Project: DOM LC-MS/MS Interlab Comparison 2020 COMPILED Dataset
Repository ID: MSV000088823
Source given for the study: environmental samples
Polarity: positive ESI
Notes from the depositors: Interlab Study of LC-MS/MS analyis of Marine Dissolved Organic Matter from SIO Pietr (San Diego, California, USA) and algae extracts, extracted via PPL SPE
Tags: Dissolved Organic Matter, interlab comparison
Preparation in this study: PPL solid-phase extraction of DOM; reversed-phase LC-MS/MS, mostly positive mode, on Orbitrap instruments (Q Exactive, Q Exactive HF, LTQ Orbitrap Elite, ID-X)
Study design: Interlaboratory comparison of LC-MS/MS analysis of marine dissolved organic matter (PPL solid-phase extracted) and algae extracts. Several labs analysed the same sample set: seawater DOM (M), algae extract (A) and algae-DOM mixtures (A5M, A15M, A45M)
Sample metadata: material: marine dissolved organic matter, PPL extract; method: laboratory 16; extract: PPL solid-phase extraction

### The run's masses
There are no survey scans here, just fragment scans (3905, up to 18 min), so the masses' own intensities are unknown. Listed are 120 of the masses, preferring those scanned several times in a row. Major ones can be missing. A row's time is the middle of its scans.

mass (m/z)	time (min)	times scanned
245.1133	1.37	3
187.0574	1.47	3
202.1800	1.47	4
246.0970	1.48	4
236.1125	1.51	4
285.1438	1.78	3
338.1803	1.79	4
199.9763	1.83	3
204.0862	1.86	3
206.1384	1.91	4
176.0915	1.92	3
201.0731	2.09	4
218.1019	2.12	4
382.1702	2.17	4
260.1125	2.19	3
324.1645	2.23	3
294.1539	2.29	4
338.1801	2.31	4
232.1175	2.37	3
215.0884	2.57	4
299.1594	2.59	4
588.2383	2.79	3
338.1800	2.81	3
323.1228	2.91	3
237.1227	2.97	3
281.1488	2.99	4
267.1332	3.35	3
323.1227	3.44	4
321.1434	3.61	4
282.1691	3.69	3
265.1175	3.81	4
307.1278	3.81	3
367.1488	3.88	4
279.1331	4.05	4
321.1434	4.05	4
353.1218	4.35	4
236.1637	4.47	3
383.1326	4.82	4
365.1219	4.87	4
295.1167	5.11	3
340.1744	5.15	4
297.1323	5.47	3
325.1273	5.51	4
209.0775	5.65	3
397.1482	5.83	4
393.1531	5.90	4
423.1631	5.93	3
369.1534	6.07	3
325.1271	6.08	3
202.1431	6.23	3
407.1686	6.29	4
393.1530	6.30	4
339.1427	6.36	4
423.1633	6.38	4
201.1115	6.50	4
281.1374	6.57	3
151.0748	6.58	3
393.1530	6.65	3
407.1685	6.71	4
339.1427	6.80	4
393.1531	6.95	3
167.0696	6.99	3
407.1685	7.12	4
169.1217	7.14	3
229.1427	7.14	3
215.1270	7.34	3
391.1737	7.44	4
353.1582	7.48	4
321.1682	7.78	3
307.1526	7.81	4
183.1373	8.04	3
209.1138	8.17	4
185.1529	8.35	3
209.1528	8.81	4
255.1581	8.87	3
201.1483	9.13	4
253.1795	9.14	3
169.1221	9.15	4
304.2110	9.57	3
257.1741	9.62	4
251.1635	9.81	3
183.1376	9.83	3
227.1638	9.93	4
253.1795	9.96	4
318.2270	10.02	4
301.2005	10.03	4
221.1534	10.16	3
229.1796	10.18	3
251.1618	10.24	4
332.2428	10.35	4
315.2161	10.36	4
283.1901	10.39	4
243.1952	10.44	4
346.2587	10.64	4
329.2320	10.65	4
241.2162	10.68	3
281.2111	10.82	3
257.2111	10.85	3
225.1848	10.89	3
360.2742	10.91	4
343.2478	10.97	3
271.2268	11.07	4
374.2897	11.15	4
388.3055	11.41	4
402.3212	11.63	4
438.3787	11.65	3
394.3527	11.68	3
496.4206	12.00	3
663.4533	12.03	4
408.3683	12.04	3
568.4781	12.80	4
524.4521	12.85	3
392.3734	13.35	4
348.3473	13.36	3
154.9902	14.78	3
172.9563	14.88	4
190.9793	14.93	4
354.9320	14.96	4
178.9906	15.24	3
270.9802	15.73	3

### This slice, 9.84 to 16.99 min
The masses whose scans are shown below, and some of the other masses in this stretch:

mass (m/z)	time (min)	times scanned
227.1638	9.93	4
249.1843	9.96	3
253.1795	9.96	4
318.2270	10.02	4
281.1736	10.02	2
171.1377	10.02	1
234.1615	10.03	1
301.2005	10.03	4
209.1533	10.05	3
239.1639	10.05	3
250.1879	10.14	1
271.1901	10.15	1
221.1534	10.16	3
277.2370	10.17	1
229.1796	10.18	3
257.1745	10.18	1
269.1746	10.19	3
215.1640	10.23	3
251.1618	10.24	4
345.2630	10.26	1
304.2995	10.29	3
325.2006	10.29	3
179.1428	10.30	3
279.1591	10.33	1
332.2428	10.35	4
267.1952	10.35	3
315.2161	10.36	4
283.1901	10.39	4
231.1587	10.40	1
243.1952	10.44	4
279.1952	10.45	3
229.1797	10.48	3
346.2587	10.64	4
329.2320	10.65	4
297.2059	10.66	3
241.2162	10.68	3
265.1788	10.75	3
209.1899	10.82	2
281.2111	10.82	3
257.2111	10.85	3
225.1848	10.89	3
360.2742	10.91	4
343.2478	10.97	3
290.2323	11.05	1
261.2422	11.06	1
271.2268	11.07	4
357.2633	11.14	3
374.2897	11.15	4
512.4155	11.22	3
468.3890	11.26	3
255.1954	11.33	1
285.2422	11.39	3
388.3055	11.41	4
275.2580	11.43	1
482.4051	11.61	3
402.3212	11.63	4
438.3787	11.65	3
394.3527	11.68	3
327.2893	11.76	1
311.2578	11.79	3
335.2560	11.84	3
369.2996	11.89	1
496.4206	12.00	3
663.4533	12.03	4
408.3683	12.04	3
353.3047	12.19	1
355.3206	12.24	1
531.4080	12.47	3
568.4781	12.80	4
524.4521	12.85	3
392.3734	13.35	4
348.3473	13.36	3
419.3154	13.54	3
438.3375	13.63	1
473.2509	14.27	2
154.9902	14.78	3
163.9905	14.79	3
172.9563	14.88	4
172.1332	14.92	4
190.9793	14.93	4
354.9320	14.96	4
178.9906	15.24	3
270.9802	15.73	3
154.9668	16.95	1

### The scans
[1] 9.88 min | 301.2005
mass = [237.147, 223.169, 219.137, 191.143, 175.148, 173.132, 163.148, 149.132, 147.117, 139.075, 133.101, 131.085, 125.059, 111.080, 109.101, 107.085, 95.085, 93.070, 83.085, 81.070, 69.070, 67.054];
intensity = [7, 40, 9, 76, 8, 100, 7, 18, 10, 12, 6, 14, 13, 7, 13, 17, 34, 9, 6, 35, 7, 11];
C16H29O5+; most likely C16H28O5 as [M+H]+. No structure assigned.
Peak formulas, by exact mass:
  67.054 C5H7+
  69.070 C5H9+
  81.070 C6H9+
  83.085 C6H11+
  93.070 C7H9+
  95.085 C7H11+
  107.085 C8H11+
  109.101 C8H13+
  111.080 C7H11O+
  125.059 C7H9O2+
  131.085 C10H11+
  133.101 C10H13+
  139.075 C8H11O2+
  147.117 C11H15+
  149.132 C11H17+
  163.148 C12H19+
  173.132 C13H17+
  175.148 C13H19+
  191.143 C13H19O+
  219.137 C14H19O2+
  223.169 C14H23O2+ (loss of C2H6O3)
  237.147 C14H21O3+

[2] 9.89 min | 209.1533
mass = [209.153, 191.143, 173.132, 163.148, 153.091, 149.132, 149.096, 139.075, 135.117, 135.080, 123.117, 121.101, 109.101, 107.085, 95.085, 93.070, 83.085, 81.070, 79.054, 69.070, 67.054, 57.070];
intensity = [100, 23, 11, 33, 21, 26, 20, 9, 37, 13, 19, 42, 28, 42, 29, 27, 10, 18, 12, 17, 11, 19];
The ion is C13H21O2+.
Peak formulas, by exact mass:
  57.070 C4H9+
  67.054 C5H7+
  69.070 C5H9+
  79.054 C6H7+
  81.070 C6H9+
  83.085 C6H11+
  93.070 C7H9+
  95.085 C7H11+
  107.085 C8H11+
  109.101 C8H13+
  121.101 C9H13+ (loss of C4H8O2)
  123.117 C9H15+ (loss of C4H6O2)
  135.080 C9H11O+ (loss of C4H10O)
  135.117 C10H15+ (loss of C3H6O2)
  139.075 C8H11O2+ (loss of C5H10)
  149.096 C10H13O+ (loss of C3H8O)
  149.132 C11H17+ (loss of C2H4O2)
  153.091 C9H13O2+ (loss of C4H8)
  163.148 C12H19+ (loss of CH2O2)
  173.132 C13H17+ (loss of 2 H2O)
  191.143 C13H19O+ (loss of H2O)
  209.153 precursor

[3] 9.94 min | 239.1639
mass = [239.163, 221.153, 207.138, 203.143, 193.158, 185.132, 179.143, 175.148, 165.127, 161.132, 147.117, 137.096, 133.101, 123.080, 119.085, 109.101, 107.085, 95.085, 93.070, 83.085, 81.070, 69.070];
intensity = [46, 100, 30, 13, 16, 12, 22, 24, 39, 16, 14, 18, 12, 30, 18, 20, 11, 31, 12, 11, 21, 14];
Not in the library, but it fragments like Methyl jasmonate (CCC=CCC1C(=O)CCC1CC(=O)OC) offset by +14.0157 = +CH2. Ion C14H23O3+, neutral C14H22O3. The link is tentative.
Peak formulas, by exact mass:
  69.070 C5H9+
  81.070 C6H9+
  83.085 C6H11+
  93.070 C7H9+
  95.085 C7H11+
  107.085 C8H11+
  109.101 C8H13+
  119.085 C9H11+
  123.080 C8H11O+
  133.101 C10H13+
  137.096 C9H13O+
  147.117 C11H15+ (loss of C3H8O3)
  161.132 C12H17+ (loss of C2H6O3)
  165.127 C11H17O+ (loss of C3H6O2)
  175.148 C13H19+ (loss of CH2O2 + H2O)
  179.143 C12H19O+ (loss of C2H4O2)
  203.143 C14H19O+ (loss of 2 H2O)
  207.138 C13H19O2+ (loss of CH4O)
  221.153 C14H21O2+ (loss of H2O)
  239.163 precursor

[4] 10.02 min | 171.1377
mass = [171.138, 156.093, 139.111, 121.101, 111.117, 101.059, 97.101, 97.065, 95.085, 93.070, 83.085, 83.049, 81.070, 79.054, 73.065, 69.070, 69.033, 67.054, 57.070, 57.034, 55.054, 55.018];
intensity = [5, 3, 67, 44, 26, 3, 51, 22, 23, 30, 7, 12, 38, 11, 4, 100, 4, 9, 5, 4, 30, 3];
Tentatively the lipid FA 9:1 methyl ester (C10H18O2, [M+H]+).
Peak formulas, by exact mass:
  55.054 C4H7+
  57.070 C4H9+
  67.054 C5H7+
  69.070 C5H9+
  73.065 C4H9O+ (loss of C6H10O)
  79.054 C6H7+
  81.070 C6H9+ (loss of C4H10O2)
  83.049 C5H7O+ (loss of C5H12O)
  83.085 C6H11+ (loss of C4H8O2)
  93.070 C7H9+
  95.085 C7H11+ (loss of C3H8O2)
  97.065 C6H9O+ (loss of C4H10O)
  97.101 C7H13+ (loss of C3H6O2)
  111.117 C8H15+ (loss of C2H4O2)
  121.101 C9H13+
  139.111 C9H15O+ (loss of CH4O)
  171.138 precursor

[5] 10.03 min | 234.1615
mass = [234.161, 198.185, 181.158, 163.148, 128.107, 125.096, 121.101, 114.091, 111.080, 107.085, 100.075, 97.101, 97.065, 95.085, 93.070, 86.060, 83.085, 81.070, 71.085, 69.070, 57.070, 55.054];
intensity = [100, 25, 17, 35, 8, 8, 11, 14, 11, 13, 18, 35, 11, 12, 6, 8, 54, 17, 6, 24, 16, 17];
[M+H]+ of C12H24ClNO; a weak lead is 12-chlorododecanamide, NC(=O)CCCCCCCCCCCCl or something close to it.
Peak formulas, by exact mass:
  55.054 C4H7+
  57.070 C4H9+
  69.070 C5H9+
  71.085 C5H11+
  81.070 C6H9+
  83.085 C6H11+
  86.060 C4H8NO+
  93.070 C7H9+
  95.085 C7H11+
  97.065 C6H9O+
  97.101 C7H13+
  100.075 C5H10NO+
  107.085 C8H11+
  111.080 C7H11O+
  114.091 C6H12NO+
  121.101 C9H13+
  125.096 C8H13O+
  128.107 C7H14NO+
  198.185 C12H24NO+ (loss of HCl)
  234.161 precursor

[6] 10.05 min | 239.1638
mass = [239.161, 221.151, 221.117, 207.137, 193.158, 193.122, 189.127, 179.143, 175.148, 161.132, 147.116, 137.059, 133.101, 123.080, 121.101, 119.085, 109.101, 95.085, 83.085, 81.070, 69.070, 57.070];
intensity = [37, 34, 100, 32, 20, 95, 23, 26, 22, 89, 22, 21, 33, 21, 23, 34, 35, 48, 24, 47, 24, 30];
The ion is C14H23O3+.
Peak formulas, by exact mass:
  57.070 C4H9+
  69.070 C5H9+
  81.070 C6H9+
  83.085 C6H11+
  95.085 C7H11+
  109.101 C8H13+
  119.085 C9H11+
  121.101 C9H13+
  123.080 C8H11O+
  133.101 C10H13+
  137.059 C8H9O2+
  147.116 C11H15+ (loss of C3H8O3)
  161.132 C12H17+ (loss of C2H6O3)
  175.148 C13H19+ (loss of CH2O2 + H2O)
  179.143 C12H19O+ (loss of C2H4O2)
  189.127 C13H17O+
  193.122 C12H17O2+ (loss of C2H6O)
  193.158 C13H21O+ (loss of CH2O2)
  207.137 C13H19O2+ (loss of CH4O)
  239.161 precursor

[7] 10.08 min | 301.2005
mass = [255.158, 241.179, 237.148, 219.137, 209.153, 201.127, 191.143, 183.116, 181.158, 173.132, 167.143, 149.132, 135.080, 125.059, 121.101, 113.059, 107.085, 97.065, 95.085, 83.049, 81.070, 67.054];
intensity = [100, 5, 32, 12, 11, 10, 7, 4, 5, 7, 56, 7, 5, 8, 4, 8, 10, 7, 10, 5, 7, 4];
C16H29O5+; most likely C16H28O5 as [M+H]+. No structure assigned.
Peak formulas, by exact mass:
  81.070 C6H9+
  83.049 C5H7O+
  95.085 C7H11+
  97.065 C6H9O+
  107.085 C8H11+
  113.059 C6H9O2+
  121.101 C9H13+
  125.059 C7H9O2+
  135.080 C9H11O+
  149.132 C11H17+
  167.143 C11H19O+
  173.132 C13H17+
  181.158 C12H21O+
  191.143 C13H19O+
  201.127 C14H17O+
  209.153 C13H21O2+ (loss of C3H8O3)
  219.137 C14H19O2+
  237.148 C14H21O3+
  241.179 C14H25O3+ (loss of C2H4O2)
  255.158 C14H23O4+ (loss of C2H6O)

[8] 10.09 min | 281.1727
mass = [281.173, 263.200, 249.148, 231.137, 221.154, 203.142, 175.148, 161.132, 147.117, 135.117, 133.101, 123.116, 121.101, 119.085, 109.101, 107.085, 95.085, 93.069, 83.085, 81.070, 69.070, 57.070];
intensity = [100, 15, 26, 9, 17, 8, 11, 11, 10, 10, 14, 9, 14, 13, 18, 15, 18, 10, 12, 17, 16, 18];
Ion formula probably C14H26NaO4+. This ion alone may not settle the call.
Peak formulas, by exact mass:
  57.070 C4H9+
  69.070 C5H9+
  81.070 C6H9+
  83.085 C6H11+
  93.069 C7H9+
  95.085 C7H11+
  107.085 C8H11+
  109.101 C8H13+
  119.085 C9H11+
  121.101 C9H13+
  123.116 C9H15+
  133.101 C10H13+
  135.117 C10H15+
  147.117 C11H15+
  161.132 C12H17+
  175.148 C13H19+
  203.142 C14H19O+
  221.154 C14H21O2+
  281.173 precursor

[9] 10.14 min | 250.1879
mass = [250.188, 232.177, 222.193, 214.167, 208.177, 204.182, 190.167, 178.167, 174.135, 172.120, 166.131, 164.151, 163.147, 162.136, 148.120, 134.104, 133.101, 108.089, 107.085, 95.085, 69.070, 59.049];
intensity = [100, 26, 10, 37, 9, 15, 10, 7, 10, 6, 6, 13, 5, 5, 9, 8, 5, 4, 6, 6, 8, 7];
Ion formula probably C16H25O2+. The selected precursor is its M+1 isotope peak.

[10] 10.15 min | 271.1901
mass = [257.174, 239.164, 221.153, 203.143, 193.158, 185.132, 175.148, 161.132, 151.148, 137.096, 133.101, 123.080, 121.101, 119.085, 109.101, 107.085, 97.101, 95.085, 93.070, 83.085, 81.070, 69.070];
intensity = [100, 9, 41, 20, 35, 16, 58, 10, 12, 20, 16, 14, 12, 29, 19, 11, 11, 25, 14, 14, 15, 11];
Tentatively the lipid FA 14:2;O2 methyl ester (C15H26O4, [M+H]+).
Peak formulas, by exact mass:
  69.070 C5H9+
  81.070 C6H9+
  83.085 C6H11+
  93.070 C7H9+
  95.085 C7H11+
  97.101 C7H13+
  107.085 C8H11+
  109.101 C8H13+
  119.085 C9H11+
  121.101 C9H13+
  123.080 C8H11O+
  133.101 C10H13+
  137.096 C9H13O+
  151.148 C11H19+
  161.132 C12H17+
  175.148 C13H19+
  185.132 C14H17+
  193.158 C13H21O+ (loss of C2H6O3)
  203.143 C14H19O+
  221.153 C14H21O2+
  239.164 C14H23O3+ (loss of CH4O)
  257.174 C14H25O4+ (loss of CH2)

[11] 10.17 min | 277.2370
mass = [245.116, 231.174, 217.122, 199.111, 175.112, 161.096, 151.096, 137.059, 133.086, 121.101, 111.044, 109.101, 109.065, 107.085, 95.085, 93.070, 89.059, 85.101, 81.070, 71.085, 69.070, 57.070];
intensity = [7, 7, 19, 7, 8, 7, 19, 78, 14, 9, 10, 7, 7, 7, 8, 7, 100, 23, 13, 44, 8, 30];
[M+H]+ of C15H32O4; a weak lead is 2-[2-(2-nonoxyethoxy)ethoxy]ethanol, CCCCCCCCCOCCOCCOCCO or something close to it.
Peak formulas, by exact mass:
  57.070 C4H9+
  69.070 C5H9+
  71.085 C5H11+
  81.070 C6H9+
  85.101 C6H13+
  93.070 C7H9+
  95.085 C7H11+
  107.085 C8H11+
  109.065 C7H9O+
  109.101 C8H13+
  121.101 C9H13+
  151.096 C6H15O4+
Possible structures for C15H32O4 [M+H]+ (probability):
  2-[2-(2-nonoxyethoxy)ethoxy]ethanol, CCCCCCCCCOCCOCCOCCO, p=25%
  other, p=75%

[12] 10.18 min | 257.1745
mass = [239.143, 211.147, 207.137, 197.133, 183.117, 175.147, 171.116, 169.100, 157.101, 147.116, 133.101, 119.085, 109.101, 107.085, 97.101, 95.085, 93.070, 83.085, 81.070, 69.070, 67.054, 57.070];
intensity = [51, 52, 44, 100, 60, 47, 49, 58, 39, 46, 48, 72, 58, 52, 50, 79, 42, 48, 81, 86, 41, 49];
C14H25O4+; most likely C14H24O4 as [M+H]+. No structure assigned.
Peak formulas, by exact mass:
  57.070 C4H9+
  67.054 C5H7+
  69.070 C5H9+
  81.070 C6H9+
  83.085 C6H11+
  93.070 C7H9+
  95.085 C7H11+
  97.101 C7H13+
  107.085 C8H11+
  109.101 C8H13+
  119.085 C9H11+
  133.101 C10H13+
  147.116 C11H15+
  157.101 C12H13+
  169.100 C13H13+
  171.116 C13H15+
  175.147 C13H19+
  207.137 C13H19O2+

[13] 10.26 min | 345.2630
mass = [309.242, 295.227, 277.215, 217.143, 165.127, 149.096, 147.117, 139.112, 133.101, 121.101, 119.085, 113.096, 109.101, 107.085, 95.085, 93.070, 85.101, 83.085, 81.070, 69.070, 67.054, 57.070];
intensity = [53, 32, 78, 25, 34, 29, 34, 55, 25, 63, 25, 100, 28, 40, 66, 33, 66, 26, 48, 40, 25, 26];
Tentatively the lipid FA 18:1;O3 methyl ester (C19H36O5, [M+H]+).
Peak formulas, by exact mass:
  57.070 C4H9+
  67.054 C5H7+
  69.070 C5H9+
  81.070 C6H9+
  83.085 C6H11+
  85.101 C6H13+
  93.070 C7H9+
  95.085 C7H11+
  107.085 C8H11+
  109.101 C8H13+
  113.096 C7H13O+
  119.085 C9H11+
  121.101 C9H13+
  133.101 C10H13+
  139.112 C9H15O+
  147.117 C11H15+
  149.096 C10H13O+
  165.127 C11H17O+
  217.143 C11H21O4+
  277.215 C18H29O2+
  295.227 C18H31O3+
  309.242 C19H33O3+ (loss of 2 H2O)

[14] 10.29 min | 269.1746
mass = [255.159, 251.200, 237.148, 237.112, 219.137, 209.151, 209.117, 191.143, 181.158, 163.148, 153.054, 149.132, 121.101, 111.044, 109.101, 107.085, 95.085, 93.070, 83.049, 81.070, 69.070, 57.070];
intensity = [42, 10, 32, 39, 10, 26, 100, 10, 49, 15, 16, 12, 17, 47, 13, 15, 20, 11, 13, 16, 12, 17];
The ion is C15H25O4+.
Peak formulas, by exact mass:
  57.070 C4H9+
  69.070 C5H9+
  81.070 C6H9+
  83.049 C5H7O+
  93.070 C7H9+
  95.085 C7H11+
  107.085 C8H11+
  109.101 C8H13+
  111.044 C6H7O2+
  121.101 C9H13+
  149.132 C11H17+
  153.054 C8H9O3+
  163.148 C12H19+
  181.158 C12H21O+ (loss of C3H4O3)
  191.143 C13H19O+ (loss of C2H6O3)
  209.117 C12H17O3+ (loss of C3H8O)
  219.137 C14H19O2+
  237.148 C14H21O3+ (loss of CH4O)
  255.159 C14H23O4+ (loss of CH2)

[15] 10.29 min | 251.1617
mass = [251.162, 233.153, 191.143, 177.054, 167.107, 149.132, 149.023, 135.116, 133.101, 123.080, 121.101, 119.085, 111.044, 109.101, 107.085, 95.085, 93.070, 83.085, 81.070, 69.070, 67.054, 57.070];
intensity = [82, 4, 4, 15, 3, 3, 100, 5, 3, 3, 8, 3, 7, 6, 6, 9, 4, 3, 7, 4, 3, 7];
Ion formula probably C13H24NaO3+. Some main peaks are unassigned, so the spectrum may be mixed.

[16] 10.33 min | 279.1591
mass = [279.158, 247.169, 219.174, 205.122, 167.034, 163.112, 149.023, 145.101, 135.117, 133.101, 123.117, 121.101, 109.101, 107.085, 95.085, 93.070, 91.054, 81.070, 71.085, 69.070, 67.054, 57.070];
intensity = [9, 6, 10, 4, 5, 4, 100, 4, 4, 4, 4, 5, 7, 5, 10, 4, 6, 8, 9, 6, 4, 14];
C16H23O4+; most likely C16H22O4 as [M+H]+. No structure assigned. Likely class: Benzene and substituted derivatives.
Peak formulas, by exact mass:
  57.070 C4H9+
  67.054 C5H7+
  69.070 C5H9+
  71.085 C5H11+
  81.070 C6H9+
  91.054 C7H7+
  95.085 C7H11+
  107.085 C8H11+
  109.101 C8H13+
  121.101 C9H13+
  133.101 C10H13+
  145.101 C11H13+
  149.023 C8H5O3+
  167.034 C8H7O4+
  205.122 C13H17O2+ (loss of C3H6O2)
  279.158 precursor

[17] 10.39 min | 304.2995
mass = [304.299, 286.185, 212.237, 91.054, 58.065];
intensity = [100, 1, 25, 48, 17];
[M]+ of C21H38N; probably Benzododecinium, CCCCCCCCCCCC[N+](C)(C)Cc1ccccc1 or a near isomer. Likely class: Benzene and substituted derivatives.
Peak formulas, by exact mass:
  58.065 C3H8N+
  91.054 C7H7+
  212.237 C14H30N+ (loss of C7H8)
  304.299 precursor

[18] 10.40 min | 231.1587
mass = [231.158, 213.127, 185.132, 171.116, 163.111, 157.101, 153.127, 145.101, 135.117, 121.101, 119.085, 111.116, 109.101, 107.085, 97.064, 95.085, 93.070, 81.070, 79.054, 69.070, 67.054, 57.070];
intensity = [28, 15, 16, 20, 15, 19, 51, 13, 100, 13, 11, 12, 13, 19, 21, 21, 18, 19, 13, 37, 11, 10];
[M+H]+ of C12H22O4; a weak lead is 11-methoxy-11-oxoundecanoic acid, COC(=O)CCCCCCCCCC(=O)O or something close to it.
Peak formulas, by exact mass:
  57.070 C4H9+
  67.054 C5H7+
  69.070 C5H9+
  79.054 C6H7+
  81.070 C6H9+
  93.070 C7H9+
  95.085 C7H11+
  97.064 C6H9O+
  107.085 C8H11+
  109.101 C8H13+
  111.116 C8H15+
  119.085 C9H11+
  121.101 C9H13+
  135.117 C10H15+
  145.101 C11H13+
  153.127 C10H17O+ (loss of C2H6O3)
  163.111 C11H15O+
  231.158 precursor
Possible structures for C12H22O4 [M+H]+ (probability):
  11-methoxy-11-oxoundecanoic acid, COC(=O)CCCCCCCCCC(=O)O, p=11%
  Dodecanedioic acid, O=C(O)CCCCCCCCCCC(=O)O, p=11%
  other, p=78%

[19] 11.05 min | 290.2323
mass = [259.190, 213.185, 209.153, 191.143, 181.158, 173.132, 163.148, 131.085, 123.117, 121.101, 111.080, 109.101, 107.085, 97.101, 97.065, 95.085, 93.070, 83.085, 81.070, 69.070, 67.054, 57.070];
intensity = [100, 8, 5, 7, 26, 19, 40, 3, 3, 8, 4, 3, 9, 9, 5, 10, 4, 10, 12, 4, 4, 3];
[M+NH4]+ of C15H28O4; a weak lead is Dimethyl brassylate, COC(=O)CCCCCCCCCCCC(=O)OC or something close to it. Likely class: Fatty Acyls.
Peak formulas, by exact mass:
  81.070 C6H9+
  83.085 C6H11+
  93.070 C7H9+
  95.085 C7H11+
  97.065 C6H9O+
  97.101 C7H13+
  107.085 C8H11+
  111.080 C7H11O+
  121.101 C9H13+
  163.148 C12H19+
  173.132 C13H17+
  181.158 C12H21O+
  191.143 C13H19O+
  209.153 C13H21O2+
  213.185 C13H25O2+ (loss of C2H7NO2)
  259.190 C14H27O4+ (loss of CH5N)
Possible structures for C15H28O4 [M+NH4]+ (probability):
  Dimethyl brassylate, COC(=O)CCCCCCCCCCCC(=O)OC, p=27%
  other, p=73%

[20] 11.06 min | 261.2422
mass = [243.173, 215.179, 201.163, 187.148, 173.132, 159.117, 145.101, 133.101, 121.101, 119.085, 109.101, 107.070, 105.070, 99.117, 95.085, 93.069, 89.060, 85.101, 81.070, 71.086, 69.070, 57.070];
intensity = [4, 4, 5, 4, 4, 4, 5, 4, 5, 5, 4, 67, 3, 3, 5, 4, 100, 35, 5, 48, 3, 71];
[M+H]+ of C15H32O3; probably 2-(2-undecoxyethoxy)ethanol, CCCCCCCCCCCOCCOCCO or a near isomer. Likely class: Organooxygen compounds.
Peak formulas, by exact mass:
  57.070 C4H9+
  71.086 C5H11+
  81.070 C6H9+
  85.101 C6H13+
  95.085 C7H11+
  107.070 C4H11O3+
  109.101 C8H13+
  121.101 C9H13+

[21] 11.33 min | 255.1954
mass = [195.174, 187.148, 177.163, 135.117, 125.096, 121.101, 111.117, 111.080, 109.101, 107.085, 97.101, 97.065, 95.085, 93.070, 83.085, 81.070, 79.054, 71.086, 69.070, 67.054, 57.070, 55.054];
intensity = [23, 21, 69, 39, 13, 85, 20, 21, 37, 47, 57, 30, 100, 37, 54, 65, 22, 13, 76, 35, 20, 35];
[M+H-H2O]+ of C15H28O4; a weak lead is 14-methoxy-14-oxotetradecanoic acid, COC(=O)CCCCCCCCCCCCC(=O)O or something close to it.
Peak formulas, by exact mass:
  55.054 C4H7+
  57.070 C4H9+
  67.054 C5H7+
  69.070 C5H9+
  71.086 C5H11+
  79.054 C6H7+
  81.070 C6H9+
  83.085 C6H11+
  93.070 C7H9+
  95.085 C7H11+
  97.065 C6H9O+
  97.101 C7H13+
  107.085 C8H11+
  109.101 C8H13+
  111.080 C7H11O+
  111.117 C8H15+
  121.101 C9H13+
  125.096 C8H13O+
  135.117 C10H15+
  177.163 C13H21+ (loss of C2H6O3)
  187.148 C14H19+
  195.174 C13H23O+ (loss of C2H4O2)
Possible structures for C15H28O4 [M+H-H2O]+ (probability):
  14-methoxy-14-oxotetradecanoic acid, COC(=O)CCCCCCCCCCCCC(=O)O, p=20%
  other, p=80%

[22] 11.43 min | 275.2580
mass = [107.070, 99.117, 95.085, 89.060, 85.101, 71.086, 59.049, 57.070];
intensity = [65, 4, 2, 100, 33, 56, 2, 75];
[M+H]+ of C16H34O3; probably 2-(2-dodecoxyethoxy)ethanol, CCCCCCCCCCCCOCCOCCO or a near isomer. Likely class: Organooxygen compounds.
Peak formulas, by exact mass:
  57.070 C4H9+
  71.086 C5H11+
  85.101 C6H13+
  107.070 C4H11O3+

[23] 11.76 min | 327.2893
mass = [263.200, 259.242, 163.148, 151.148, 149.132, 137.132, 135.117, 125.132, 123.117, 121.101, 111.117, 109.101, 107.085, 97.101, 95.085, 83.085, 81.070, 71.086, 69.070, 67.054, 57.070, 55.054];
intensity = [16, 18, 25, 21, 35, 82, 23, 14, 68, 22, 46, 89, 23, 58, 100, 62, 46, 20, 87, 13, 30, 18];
C20H39O3+; most likely C20H38O3 as [M+H]+. No structure assigned.
Peak formulas, by exact mass:
  55.054 C4H7+
  57.070 C4H9+
  67.054 C5H7+
  69.070 C5H9+
  71.086 C5H11+
  81.070 C6H9+
  83.085 C6H11+
  95.085 C7H11+
  97.101 C7H13+
  107.085 C8H11+
  109.101 C8H13+
  111.117 C8H15+
  121.101 C9H13+
  123.117 C9H15+
  125.132 C9H17+
  135.117 C10H15+
  137.132 C10H17+
  149.132 C11H17+
  151.148 C11H19+
  163.148 C12H19+
  259.242 C19H31+

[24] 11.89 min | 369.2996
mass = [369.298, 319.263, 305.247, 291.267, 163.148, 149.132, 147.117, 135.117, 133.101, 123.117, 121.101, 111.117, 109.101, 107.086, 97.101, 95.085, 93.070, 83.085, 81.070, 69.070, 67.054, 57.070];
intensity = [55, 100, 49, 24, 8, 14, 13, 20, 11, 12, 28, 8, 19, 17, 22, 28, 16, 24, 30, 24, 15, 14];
C22H41O4+; most likely C22H40O4 as [M+H]+. No structure assigned. Likely class: Fatty Acyls.
Peak formulas, by exact mass:
  57.070 C4H9+
  67.054 C5H7+
  69.070 C5H9+
  81.070 C6H9+
  83.085 C6H11+
  93.070 C7H9+
  95.085 C7H11+
  97.101 C7H13+
  107.086 C8H11+
  109.101 C8H13+
  111.117 C8H15+
  121.101 C9H13+
  123.117 C9H15+
  133.101 C10H13+
  135.117 C10H15+
  147.117 C11H15+
  149.132 C11H17+
  163.148 C12H19+
  291.267 C20H35O+ (loss of C2H6O3)
  305.247 C20H33O2+
  319.263 C21H35O2+
  369.298 precursor

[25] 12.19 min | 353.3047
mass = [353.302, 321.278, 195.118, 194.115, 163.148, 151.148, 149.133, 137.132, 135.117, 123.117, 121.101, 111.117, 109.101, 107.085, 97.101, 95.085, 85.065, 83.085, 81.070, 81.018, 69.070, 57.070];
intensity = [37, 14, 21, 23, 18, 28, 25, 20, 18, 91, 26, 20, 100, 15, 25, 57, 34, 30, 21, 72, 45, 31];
The ion is C22H41O3+.
Peak formulas, by exact mass:
  57.070 C4H9+
  69.070 C5H9+
  81.070 C6H9+
  83.085 C6H11+
  85.065 C5H9O+
  95.085 C7H11+
  97.101 C7H13+
  107.085 C8H11+
  109.101 C8H13+
  111.117 C8H15+
  121.101 C9H13+
  123.117 C9H15+
  135.117 C10H15+
  137.132 C10H17+
  149.133 C11H17+
  151.148 C11H19+
  163.148 C12H19+
  321.278 C21H37O2+ (loss of CH4O)
  353.302 precursor

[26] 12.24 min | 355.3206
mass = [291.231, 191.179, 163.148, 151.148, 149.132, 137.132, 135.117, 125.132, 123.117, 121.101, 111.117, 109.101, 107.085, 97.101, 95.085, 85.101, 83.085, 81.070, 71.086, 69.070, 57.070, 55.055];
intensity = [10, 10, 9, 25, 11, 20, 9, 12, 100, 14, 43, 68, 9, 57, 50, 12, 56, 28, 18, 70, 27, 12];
Level 3: related to FA 22:1, with +O (+15.9949 Da). Ion C22H43O3+, neutral C22H42O3. Suggests an extra oxygen (hydroxylated or oxidized form). The formula is firmer than the structure.
Peak formulas, by exact mass:
  55.055 C4H7+
  57.070 C4H9+
  69.070 C5H9+
  71.086 C5H11+
  81.070 C6H9+
  83.085 C6H11+
  85.101 C6H13+
  95.085 C7H11+
  97.101 C7H13+
  107.085 C8H11+
  109.101 C8H13+
  111.117 C8H15+
  121.101 C9H13+
  123.117 C9H15+
  125.132 C9H17+
  135.117 C10H15+
  137.132 C10H17+
  149.132 C11H17+
  151.148 C11H19+
  163.148 C12H19+
  191.179 C14H23+

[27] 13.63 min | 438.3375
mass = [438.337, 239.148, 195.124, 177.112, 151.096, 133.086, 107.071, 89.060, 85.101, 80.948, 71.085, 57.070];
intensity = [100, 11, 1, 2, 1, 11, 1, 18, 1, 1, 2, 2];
Fragments with one fitting formula: 107.071 C4H11O3+, 89.060 C4H9O2+, 71.085 C5H11+, 57.070 C4H9+. Possible markers: 89.060 (polyethylene glycol unit).

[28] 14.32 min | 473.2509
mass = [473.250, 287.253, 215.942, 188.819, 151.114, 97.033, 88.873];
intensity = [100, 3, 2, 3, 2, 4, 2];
The ion is C22H42KO8+. This ion alone may not settle the call.

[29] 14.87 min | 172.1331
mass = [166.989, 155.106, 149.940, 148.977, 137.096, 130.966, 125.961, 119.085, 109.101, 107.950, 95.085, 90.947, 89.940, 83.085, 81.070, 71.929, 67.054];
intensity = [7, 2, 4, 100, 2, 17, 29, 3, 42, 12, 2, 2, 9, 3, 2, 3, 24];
C9H18NO2+; most likely C9H14O2 as [M+NH4]+. No structure assigned. Some main peaks are unassigned, so the spectrum may be mixed.

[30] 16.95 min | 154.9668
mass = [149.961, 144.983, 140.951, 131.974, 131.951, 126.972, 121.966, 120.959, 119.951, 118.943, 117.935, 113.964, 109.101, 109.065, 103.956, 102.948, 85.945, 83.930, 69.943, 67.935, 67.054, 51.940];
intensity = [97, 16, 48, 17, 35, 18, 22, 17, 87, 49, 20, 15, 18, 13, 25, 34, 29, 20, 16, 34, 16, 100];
Reads as inorganic or metal-containing ion.

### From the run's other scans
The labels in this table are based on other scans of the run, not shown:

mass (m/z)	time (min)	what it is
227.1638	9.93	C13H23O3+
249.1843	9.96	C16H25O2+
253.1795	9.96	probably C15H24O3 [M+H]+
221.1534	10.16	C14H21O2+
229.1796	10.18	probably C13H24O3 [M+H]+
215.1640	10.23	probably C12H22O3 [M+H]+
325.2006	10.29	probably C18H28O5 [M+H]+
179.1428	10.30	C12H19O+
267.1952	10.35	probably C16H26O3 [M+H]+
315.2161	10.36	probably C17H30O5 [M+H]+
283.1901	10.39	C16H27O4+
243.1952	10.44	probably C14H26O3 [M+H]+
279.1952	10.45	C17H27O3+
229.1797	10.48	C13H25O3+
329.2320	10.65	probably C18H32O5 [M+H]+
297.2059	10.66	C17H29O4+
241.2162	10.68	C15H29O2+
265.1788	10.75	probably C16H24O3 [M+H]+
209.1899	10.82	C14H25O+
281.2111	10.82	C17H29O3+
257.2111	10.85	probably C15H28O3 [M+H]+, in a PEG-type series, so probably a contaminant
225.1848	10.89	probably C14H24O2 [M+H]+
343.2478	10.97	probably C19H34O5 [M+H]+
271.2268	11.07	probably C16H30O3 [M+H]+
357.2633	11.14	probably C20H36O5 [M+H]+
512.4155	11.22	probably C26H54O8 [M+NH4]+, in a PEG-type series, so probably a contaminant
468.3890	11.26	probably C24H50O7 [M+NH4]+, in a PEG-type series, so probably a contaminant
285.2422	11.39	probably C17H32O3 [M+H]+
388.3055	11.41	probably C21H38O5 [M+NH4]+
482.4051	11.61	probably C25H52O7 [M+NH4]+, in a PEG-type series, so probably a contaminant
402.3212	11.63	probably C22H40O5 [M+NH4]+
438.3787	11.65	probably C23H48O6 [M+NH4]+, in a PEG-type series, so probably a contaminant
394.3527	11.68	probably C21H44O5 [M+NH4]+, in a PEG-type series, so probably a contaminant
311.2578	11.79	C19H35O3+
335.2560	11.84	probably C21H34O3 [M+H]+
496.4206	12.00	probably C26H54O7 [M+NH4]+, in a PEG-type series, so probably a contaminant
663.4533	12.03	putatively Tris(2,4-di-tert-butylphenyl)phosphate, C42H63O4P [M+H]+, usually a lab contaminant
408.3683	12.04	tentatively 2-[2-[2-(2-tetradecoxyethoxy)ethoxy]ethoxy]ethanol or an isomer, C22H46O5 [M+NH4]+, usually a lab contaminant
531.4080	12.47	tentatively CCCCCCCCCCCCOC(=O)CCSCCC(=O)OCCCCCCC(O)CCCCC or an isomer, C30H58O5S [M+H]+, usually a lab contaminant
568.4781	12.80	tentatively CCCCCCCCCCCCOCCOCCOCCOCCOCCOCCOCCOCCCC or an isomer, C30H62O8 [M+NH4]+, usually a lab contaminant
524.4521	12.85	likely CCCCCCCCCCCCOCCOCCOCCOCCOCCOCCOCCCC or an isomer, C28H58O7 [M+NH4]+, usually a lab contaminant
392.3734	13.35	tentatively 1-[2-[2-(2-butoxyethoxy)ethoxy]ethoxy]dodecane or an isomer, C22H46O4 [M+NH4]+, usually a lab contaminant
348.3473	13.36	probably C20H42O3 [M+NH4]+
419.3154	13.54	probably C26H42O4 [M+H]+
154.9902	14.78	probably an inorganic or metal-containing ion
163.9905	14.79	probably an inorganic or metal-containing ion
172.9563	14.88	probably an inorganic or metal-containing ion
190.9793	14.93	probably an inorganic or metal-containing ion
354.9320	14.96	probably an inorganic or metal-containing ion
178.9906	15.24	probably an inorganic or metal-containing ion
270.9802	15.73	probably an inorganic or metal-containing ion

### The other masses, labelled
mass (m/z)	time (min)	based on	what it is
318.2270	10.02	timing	probably [M+NH4]+ of the molecule that gives 301.2005 (C16H28O5)
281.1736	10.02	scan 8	tentatively C14H26NaO4+
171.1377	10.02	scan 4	tentatively FA 9:1 methyl ester, C10H18O2 [M+H]+
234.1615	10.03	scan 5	tentatively 12-chlorododecanamide or an isomer, C12H24ClNO [M+H]+
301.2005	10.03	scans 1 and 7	probably C16H28O5 [M+H]+
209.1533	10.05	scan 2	C13H21O2+
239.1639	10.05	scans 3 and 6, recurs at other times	C14H23O3+ (perhaps background, or a peak's tail)
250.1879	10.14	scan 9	perhaps an isotope peak of C16H25O2+
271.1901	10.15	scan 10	tentatively FA 14:2;O2 methyl ester, C15H26O4 [M+H]+
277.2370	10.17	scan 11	tentatively 2-[2-(2-nonoxyethoxy)ethoxy]ethanol or an isomer, C15H32O4 [M+H]+, usually a lab contaminant
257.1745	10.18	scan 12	probably C14H24O4 [M+H]+
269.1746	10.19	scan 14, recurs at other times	C15H25O4+ (perhaps background, or a peak's tail)
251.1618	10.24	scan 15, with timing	probably [M+Na]+ of the molecule that gives 229.1796 (C13H24O3)
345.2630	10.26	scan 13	tentatively FA 18:1;O3 methyl ester, C19H36O5 [M+H]+
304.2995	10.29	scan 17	likely Benzododecinium or an isomer, C21H38N [M]+, usually a lab contaminant
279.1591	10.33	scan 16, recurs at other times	probably C16H22O4 [M+H]+ (perhaps background, or a peak's tail)
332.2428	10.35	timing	probably [M+NH4]+ of the molecule that gives 315.2161 (C17H30O5)
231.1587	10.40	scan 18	tentatively 11-methoxy-11-oxoundecanoic acid or an isomer, C12H22O4 [M+H]+
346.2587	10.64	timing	probably [M+NH4]+ of the molecule that gives 329.2320 (C18H32O5)
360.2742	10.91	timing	probably [M+NH4]+ of the molecule that gives 343.2478 (C19H34O5)
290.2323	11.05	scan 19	tentatively Dimethyl brassylate or an isomer, C15H28O4 [M+NH4]+
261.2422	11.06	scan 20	likely 2-(2-undecoxyethoxy)ethanol or an isomer, C15H32O3 [M+H]+, usually a lab contaminant
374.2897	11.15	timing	probably [M+NH4]+ of the molecule that gives 357.2633 (C20H36O5)
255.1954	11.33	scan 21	tentatively 14-methoxy-14-oxotetradecanoic acid or an isomer, C15H28O4 [M+H-H2O]+
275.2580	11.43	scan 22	likely 2-(2-dodecoxyethoxy)ethanol or an isomer, C16H34O3 [M+H]+, usually a lab contaminant
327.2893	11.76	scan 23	probably C20H38O3 [M+H]+
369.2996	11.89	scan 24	probably C22H40O4 [M+H]+
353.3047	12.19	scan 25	C22H41O3+
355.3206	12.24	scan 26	C22H43O3+
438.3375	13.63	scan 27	unknown
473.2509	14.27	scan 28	probably C22H42KO8+
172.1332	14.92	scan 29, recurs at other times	probably C9H14O2 [M+NH4]+ (the spectrum may be mixed) (perhaps background, or a peak's tail)
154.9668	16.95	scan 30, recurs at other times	probably an inorganic or metal-containing ion (perhaps background, or a peak's tail)

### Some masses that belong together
- At 10.03 min, 2 masses probably come from one molecule, C16H28O5: 301.2005 [M+H]+ and 318.2270 [M+NH4]+.
- At 10.18 min, 2 masses probably come from one molecule, C13H24O3: 229.1796 [M+H]+ and 251.1618 [M+Na]+.
- At 10.36 min, 2 masses probably come from one molecule, C17H30O5: 315.2161 [M+H]+ and 332.2428 [M+NH4]+.
- At 10.65 min, 2 masses probably come from one molecule, C18H32O5: 329.2320 [M+H]+ and 346.2587 [M+NH4]+.
- At 10.97 min, 2 masses probably come from one molecule, C19H34O5: 343.2478 [M+H]+ and 360.2742 [M+NH4]+.
- At 11.14 min, 2 masses probably come from one molecule, C20H36O5: 357.2633 [M+H]+ and 374.2897 [M+NH4]+.